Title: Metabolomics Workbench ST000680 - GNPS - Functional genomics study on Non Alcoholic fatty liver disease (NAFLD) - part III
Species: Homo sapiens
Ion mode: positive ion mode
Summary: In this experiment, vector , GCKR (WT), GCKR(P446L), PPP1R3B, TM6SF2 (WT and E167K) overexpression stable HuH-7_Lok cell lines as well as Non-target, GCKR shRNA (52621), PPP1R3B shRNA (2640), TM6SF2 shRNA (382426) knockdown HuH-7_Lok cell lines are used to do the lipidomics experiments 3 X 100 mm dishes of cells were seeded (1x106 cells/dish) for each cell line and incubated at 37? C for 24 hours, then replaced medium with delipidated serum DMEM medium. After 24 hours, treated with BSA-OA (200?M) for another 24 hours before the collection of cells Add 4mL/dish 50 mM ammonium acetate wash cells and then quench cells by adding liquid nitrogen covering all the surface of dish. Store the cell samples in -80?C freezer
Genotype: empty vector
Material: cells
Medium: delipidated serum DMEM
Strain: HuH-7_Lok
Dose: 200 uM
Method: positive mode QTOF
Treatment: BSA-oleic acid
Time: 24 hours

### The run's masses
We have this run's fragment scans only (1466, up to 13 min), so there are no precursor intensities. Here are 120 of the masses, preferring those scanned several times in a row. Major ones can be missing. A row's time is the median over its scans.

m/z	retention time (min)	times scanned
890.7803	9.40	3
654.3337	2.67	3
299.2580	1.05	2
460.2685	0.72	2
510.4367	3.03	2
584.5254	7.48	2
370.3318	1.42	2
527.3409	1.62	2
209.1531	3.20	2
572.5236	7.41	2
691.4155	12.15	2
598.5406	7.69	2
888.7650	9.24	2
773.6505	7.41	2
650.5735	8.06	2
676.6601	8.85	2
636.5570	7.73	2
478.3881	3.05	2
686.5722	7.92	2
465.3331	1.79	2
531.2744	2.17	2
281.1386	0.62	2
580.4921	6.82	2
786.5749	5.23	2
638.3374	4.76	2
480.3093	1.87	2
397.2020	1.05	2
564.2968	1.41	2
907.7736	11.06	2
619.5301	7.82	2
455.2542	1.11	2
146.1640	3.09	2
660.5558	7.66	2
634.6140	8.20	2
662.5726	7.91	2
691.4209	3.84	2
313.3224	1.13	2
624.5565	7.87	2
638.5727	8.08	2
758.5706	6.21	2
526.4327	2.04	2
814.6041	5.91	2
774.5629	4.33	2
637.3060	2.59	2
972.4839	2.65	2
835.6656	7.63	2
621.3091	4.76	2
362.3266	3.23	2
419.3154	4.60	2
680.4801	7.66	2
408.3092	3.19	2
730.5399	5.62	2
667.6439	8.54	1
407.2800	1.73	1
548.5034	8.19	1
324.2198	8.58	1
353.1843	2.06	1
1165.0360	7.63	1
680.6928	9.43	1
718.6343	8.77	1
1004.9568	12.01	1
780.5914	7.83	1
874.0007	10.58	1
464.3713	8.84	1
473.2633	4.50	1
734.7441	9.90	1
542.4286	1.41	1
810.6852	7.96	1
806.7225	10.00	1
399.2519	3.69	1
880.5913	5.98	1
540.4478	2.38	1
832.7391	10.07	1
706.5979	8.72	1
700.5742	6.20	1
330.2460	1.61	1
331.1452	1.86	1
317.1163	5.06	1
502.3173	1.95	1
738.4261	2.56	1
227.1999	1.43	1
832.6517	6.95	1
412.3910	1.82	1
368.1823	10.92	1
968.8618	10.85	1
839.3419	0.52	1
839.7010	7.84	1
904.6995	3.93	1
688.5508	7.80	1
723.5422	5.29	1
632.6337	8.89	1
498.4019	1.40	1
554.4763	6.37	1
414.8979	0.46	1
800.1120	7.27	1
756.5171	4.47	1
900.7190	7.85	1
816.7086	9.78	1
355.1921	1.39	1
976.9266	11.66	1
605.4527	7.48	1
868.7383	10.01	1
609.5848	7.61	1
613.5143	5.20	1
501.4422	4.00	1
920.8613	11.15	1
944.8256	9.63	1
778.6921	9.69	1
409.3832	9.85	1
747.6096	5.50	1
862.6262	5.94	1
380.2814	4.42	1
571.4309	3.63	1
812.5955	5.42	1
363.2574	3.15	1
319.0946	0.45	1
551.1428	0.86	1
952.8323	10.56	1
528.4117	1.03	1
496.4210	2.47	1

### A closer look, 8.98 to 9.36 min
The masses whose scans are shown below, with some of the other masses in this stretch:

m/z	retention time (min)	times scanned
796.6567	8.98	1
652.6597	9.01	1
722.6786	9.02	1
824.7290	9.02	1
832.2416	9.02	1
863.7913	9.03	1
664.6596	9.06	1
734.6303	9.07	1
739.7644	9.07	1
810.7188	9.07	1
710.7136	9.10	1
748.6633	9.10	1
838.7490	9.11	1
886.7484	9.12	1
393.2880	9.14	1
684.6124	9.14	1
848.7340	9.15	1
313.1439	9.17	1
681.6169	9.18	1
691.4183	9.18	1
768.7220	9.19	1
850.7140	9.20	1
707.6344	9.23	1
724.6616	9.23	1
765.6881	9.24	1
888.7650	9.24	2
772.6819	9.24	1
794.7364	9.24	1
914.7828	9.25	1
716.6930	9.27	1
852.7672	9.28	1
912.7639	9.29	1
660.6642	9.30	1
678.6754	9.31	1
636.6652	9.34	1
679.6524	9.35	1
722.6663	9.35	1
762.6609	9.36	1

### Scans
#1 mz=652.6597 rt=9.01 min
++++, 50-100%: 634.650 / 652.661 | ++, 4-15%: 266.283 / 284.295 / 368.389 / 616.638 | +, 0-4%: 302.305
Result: Cer 42:0;O2, C42H85NO3, [M+H]+ (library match). Class: ceramide.
Peak formulas, by exact mass: 266.283 C18H36N+ | 284.295 C18H38NO+ | 302.305 C18H40NO2+ | 368.389 C24H50NO+ | 616.638 C42H82NO+ (2 H2O lost) | 634.650 C42H84NO2+ (H2O lost) | 652.661 C42H86NO3+ precursor

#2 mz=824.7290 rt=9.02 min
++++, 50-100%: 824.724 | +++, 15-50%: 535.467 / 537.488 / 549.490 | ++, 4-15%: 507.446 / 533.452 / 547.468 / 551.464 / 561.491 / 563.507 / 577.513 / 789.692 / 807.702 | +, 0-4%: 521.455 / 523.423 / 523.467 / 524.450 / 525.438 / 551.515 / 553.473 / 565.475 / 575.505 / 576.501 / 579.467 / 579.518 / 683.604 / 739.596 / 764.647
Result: Mass differences fit NH3 to 807.702, H2O + NH3 to 789.692. No formula scored well. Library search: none.

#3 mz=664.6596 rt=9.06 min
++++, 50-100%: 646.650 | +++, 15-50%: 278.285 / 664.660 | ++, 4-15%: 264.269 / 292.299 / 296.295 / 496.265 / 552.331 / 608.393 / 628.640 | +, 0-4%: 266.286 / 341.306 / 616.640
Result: C43H86NO3+; most likely C43H85NO3 as [M+H]+. No structure assigned. Estimated probability 0.98. Class: Sphingolipids.
Peak formulas, by exact mass: 264.269 C18H34N+ | 278.285 C19H36N+ | 292.299 C20H38N+ | 296.295 C19H38NO+ | 628.640 C43H82NO+ (2 H2O lost) | 646.650 C43H84NO2+ (H2O lost) | 664.660 C43H86NO3+ precursor

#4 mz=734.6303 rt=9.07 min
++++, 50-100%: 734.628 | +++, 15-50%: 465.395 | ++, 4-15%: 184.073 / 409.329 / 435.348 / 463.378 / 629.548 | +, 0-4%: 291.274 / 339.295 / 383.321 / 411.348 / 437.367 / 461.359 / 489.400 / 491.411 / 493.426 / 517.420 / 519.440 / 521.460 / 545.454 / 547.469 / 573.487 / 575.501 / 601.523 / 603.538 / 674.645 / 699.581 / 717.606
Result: Lipid: TG 42:3 (C45H80O6, [M+NH4]+).
Peak formulas, by exact mass: 409.329 C25H45O4+ | 411.348 C25H47O4+ | 435.348 C27H47O4+ | 463.378 C29H51O4+ | 465.395 C29H53O4+ | 491.411 C31H55O4+ | 493.426 C31H57O4+ | 519.440 C33H59O4+ | 545.454 C35H61O4+ | 547.469 C35H63O4+ | 573.487 C37H65O4+ | 575.501 C37H67O4+ | 629.548 C41H73O4+ | 717.606 C45H81O6+ (NH3 lost) | 734.628 C45H84NO6+ precursor

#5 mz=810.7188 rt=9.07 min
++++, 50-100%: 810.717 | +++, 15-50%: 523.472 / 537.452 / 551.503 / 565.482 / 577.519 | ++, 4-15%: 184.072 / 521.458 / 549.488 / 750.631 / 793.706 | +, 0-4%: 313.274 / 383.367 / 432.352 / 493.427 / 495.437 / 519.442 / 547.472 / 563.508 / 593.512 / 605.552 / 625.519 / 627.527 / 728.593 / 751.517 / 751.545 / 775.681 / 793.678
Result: No formula scored well. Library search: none. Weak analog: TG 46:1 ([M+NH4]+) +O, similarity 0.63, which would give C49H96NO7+.

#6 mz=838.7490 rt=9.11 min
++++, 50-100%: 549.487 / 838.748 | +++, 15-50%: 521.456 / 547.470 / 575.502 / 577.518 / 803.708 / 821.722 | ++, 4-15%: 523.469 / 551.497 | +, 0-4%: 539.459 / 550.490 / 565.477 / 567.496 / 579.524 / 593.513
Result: C51H100NO7+; most likely C51H96O7 as [M+NH4]+. No structure assigned. Estimated probability 0.94. Class: Glycerolipids.
Peak formulas, by exact mass: 521.456 C33H61O4+ | 549.487 C35H65O4+ | 577.518 C37H69O4+ | 803.708 C51H95O6+ (H2O + NH3 lost) | 821.722 C51H97O7+ (NH3 lost) | 838.748 C51H100NO7+ precursor

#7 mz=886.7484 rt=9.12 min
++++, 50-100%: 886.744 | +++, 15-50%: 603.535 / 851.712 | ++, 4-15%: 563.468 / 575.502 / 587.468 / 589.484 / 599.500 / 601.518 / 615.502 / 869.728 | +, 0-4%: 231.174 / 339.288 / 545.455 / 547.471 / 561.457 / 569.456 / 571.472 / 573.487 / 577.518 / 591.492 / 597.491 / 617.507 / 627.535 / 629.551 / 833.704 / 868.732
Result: Tentative composition C55H100NO7+.
Peak formulas, by exact mass: 231.174 C16H23O+ | 339.288 C21H39O3+ | 563.468 C35H63O5+ | 569.456 C37H61O4+ | 573.487 C37H65O4+ | 575.502 C37H67O4+ | 587.468 C37H63O5+ | 589.484 C37H65O5+ | 599.500 C39H67O4+ | 601.518 C39H69O4+ | 603.535 C39H71O4+ | 627.535 C41H71O4+ | 851.712 C55H95O6+ (H2O + NH3 lost) | 886.744 C55H100NO7+ precursor

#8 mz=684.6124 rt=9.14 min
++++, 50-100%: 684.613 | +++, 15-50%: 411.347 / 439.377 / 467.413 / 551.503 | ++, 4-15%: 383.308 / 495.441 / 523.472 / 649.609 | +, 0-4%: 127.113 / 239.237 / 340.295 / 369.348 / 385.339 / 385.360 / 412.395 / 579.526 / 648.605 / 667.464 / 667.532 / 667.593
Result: Lipid: TG 38:0 (C41H78O6, [M+NH4]+).
Peak formulas, by exact mass: 239.237 C16H31O+ | 411.347 C25H47O4+ | 439.377 C27H51O4+ | 495.441 C31H59O4+ | 523.472 C33H63O4+ | 551.503 C35H67O4+ | 684.613 C41H82NO6+ precursor

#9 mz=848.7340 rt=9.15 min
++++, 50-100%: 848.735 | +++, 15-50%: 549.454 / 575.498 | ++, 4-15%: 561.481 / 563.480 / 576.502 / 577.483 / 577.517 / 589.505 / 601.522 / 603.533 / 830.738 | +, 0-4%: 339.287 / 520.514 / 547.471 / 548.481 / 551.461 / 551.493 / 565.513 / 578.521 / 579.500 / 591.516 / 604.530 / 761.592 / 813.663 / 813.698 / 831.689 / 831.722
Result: Tentative composition C52H98NO7+. Estimated probability 0.72.
Peak formulas, by exact mass: 547.471 C35H63O4+ | 548.481 C35H64O4+• | 549.454 C34H61O5+ | 577.483 C36H65O5+ | 577.517 C37H69O4+ | 579.500 C36H67O5+ | 589.505 C34H69O7+ | 601.522 C39H69O4+ | 603.533 C39H71O4+ | 813.698 C52H93O6+ (H2O + NH3 lost) | 848.735 C52H98NO7+ precursor

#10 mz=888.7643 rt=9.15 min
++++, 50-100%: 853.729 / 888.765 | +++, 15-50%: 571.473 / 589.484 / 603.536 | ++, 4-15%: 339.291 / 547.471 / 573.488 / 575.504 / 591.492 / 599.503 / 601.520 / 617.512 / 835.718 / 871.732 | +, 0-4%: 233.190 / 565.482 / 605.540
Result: C55H102NO7+; most likely C55H98O7 as [M+NH4]+. No structure assigned. Estimated probability 0.96. Class: Glycerolipids.
Peak formulas, by exact mass: 339.291 C21H39O3+ | 547.471 C35H63O4+ | 571.473 C37H63O4+ | 573.488 C37H65O4+ | 575.504 C37H67O4+ | 589.484 C37H65O5+ | 599.503 C39H67O4+ | 601.520 C39H69O4+ | 603.536 C39H71O4+ | 617.512 C39H69O5+ | 835.718 C55H95O5+ (2 H2O + NH3 lost) | 853.729 C55H97O6+ (H2O + NH3 lost) | 888.765 C55H102NO7+ precursor

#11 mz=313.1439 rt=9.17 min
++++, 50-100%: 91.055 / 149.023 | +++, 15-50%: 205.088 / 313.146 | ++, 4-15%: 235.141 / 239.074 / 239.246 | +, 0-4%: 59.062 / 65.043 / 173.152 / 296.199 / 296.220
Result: Likely Benzyl butyl phthalate, CCCCOC(=O)c1ccccc1C(=O)OCc1ccccc1 or a close isomer (C19H20O4, [M+H]+). Estimated probability 0.80. Class: Benzene and substituted derivatives. This scan alone may not settle the call.
Peak formulas, by exact mass: 91.055 C7H7+ | 149.023 C8H5O3+ | 313.146 C19H21O4+ precursor

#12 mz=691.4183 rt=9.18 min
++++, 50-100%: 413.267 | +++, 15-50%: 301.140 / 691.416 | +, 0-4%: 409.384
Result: Tentative composition C40H60NaO8+. Estimated probability 0.72.
Peak formulas, by exact mass: 301.140 C16H22NaO4+ | 691.416 C40H60NaO8+ precursor

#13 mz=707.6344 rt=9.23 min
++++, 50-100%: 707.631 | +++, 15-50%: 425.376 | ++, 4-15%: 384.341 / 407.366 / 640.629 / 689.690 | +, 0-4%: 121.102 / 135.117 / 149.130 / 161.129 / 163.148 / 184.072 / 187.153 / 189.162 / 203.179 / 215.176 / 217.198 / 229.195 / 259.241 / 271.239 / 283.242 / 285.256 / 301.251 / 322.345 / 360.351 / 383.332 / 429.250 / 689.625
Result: Tentative composition C48H83O3+. Estimated probability 0.75.
Peak formulas, by exact mass: 121.102 C9H13+ | 135.117 C10H15+ | 163.148 C12H19+ | 203.179 C15H23+ | 229.195 C17H25+ | 259.241 C19H31+ | 283.242 C21H31+ | 301.251 C21H33O+ | 383.332 C27H43O+ | 407.366 C30H47+ | 425.376 C30H49O+ | 689.625 C48H81O2+ (H2O lost) | 707.631 C48H83O3+ precursor

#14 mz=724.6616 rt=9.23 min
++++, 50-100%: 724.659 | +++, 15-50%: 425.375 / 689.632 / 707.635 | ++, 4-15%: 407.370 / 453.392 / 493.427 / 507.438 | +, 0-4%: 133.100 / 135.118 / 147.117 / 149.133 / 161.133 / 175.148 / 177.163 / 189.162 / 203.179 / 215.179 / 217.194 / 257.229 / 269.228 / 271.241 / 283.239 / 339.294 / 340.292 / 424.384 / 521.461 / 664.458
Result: Tentative composition C48H86NO3+.

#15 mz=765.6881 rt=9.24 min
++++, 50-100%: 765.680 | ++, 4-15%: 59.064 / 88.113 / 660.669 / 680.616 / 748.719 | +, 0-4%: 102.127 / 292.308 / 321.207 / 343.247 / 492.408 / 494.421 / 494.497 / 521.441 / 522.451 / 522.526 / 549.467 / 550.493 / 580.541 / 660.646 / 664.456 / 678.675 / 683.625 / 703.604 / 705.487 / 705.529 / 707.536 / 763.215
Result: By mass alone: 102.127 C6H16N+, 88.113 C5H14N+. No formula scored well. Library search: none.

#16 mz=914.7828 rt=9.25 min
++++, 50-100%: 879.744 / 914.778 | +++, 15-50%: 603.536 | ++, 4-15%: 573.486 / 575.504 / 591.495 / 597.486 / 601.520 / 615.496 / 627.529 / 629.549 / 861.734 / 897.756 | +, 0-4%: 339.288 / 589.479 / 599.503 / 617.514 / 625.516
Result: Tentative composition C57H104NO7+.
Peak formulas, by exact mass: 339.288 C21H39O3+ | 573.486 C37H65O4+ | 575.504 C37H67O4+ | 591.495 C37H67O5+ | 597.486 C39H65O4+ | 601.520 C39H69O4+ | 603.536 C39H71O4+ | 615.496 C39H67O5+ | 617.514 C39H69O5+ | 629.549 C41H73O4+ | 861.734 C57H97O5+ (2 H2O + NH3 lost) | 879.744 C57H99O6+ (H2O + NH3 lost) | 897.756 C57H101O7+ (NH3 lost) | 914.778 C57H104NO7+ precursor

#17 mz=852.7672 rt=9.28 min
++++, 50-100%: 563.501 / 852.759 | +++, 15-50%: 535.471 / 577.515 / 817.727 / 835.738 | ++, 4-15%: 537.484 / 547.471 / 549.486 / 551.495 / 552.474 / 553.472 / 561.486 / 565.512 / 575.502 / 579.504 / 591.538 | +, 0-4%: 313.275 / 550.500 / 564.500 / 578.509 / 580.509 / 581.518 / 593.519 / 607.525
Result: Mass differences fit NH3 to 835.738, H2O + NH3 to 817.727. No formula scored well. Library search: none.

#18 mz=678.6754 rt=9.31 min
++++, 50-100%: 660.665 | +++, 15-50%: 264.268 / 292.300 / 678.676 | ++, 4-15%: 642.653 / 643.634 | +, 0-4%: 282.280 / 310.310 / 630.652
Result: Tentatively the lipid Cer 44:1;O2 (C44H87NO3, [M+H]+). Estimated probability 0.67.
Peak formulas, by exact mass: 264.268 C18H34N+ | 292.300 C20H38N+ | 642.653 C44H84NO+ (2 H2O lost) | 660.665 C44H86NO2+ (H2O lost) | 678.676 C44H88NO3+ precursor

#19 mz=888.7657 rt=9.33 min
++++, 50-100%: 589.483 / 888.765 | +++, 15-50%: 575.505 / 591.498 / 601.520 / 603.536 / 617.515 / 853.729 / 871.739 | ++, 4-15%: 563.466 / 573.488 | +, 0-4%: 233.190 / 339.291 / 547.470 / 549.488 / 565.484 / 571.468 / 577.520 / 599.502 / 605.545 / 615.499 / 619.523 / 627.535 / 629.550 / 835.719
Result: C55H102NO7+; most likely C55H98O7 as [M+NH4]+. No structure assigned. Estimated probability 0.99. Class: Glycerolipids.
Peak formulas, by exact mass: 339.291 C21H39O3+ | 547.470 C35H63O4+ | 563.466 C35H63O5+ | 565.484 C35H65O5+ | 573.488 C37H65O4+ | 575.505 C37H67O4+ | 589.483 C37H65O5+ | 591.498 C37H67O5+ | 601.520 C39H69O4+ | 603.536 C39H71O4+ | 617.515 C39H69O5+ | 629.550 C41H73O4+ | 853.729 C55H97O6+ (H2O + NH3 lost) | 871.739 C55H99O7+ (NH3 lost) | 888.765 C55H102NO7+ precursor

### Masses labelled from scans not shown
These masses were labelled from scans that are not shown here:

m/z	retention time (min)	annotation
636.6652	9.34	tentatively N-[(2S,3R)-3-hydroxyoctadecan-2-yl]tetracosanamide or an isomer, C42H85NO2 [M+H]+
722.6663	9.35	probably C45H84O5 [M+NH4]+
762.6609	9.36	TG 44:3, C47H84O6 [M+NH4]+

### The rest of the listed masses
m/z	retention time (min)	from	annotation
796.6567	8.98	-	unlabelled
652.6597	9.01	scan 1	putatively Cer 42:0;O2, C42H85NO3 [M+H]+
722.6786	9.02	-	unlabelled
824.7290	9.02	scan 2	unlabelled
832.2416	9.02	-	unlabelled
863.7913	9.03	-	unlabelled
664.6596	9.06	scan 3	probably C43H85NO3 [M+H]+
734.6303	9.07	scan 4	TG 42:3, C45H80O6 [M+NH4]+
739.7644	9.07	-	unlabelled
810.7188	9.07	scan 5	unlabelled
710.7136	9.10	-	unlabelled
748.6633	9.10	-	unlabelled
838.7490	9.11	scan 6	probably C51H96O7 [M+NH4]+
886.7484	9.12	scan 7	tentatively C55H100NO7+
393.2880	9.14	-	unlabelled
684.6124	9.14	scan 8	TG 38:0, C41H78O6 [M+NH4]+
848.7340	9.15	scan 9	tentatively C52H98NO7+
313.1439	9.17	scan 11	likely Benzyl butyl phthalate or an isomer, C19H20O4 [M+H]+, usually a lab contaminant
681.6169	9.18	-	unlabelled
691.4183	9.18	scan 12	tentatively C40H60NaO8+
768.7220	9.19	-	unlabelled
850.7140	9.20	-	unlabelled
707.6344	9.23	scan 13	tentatively C48H83O3+
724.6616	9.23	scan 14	tentatively C48H86NO3+
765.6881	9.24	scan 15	unlabelled
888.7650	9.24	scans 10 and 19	probably C55H98O7 [M+NH4]+
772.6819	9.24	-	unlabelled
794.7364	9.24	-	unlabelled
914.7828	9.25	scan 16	tentatively C57H104NO7+
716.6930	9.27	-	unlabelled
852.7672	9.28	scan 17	unlabelled
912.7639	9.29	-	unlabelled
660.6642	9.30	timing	probably [M+H-H2O]+ of the molecule that gives 678.6754 (tentatively Cer 44:1;O2)
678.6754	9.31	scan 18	tentatively Cer 44:1;O2, C44H87NO3 [M+H]+
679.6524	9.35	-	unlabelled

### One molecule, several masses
- At 9.31 min, 2 masses probably come from one molecule, tentatively Cer 44:1;O2 (C44H87NO3): 678.6754 [M+H]+ and 660.6642 [M+H-H2O]+.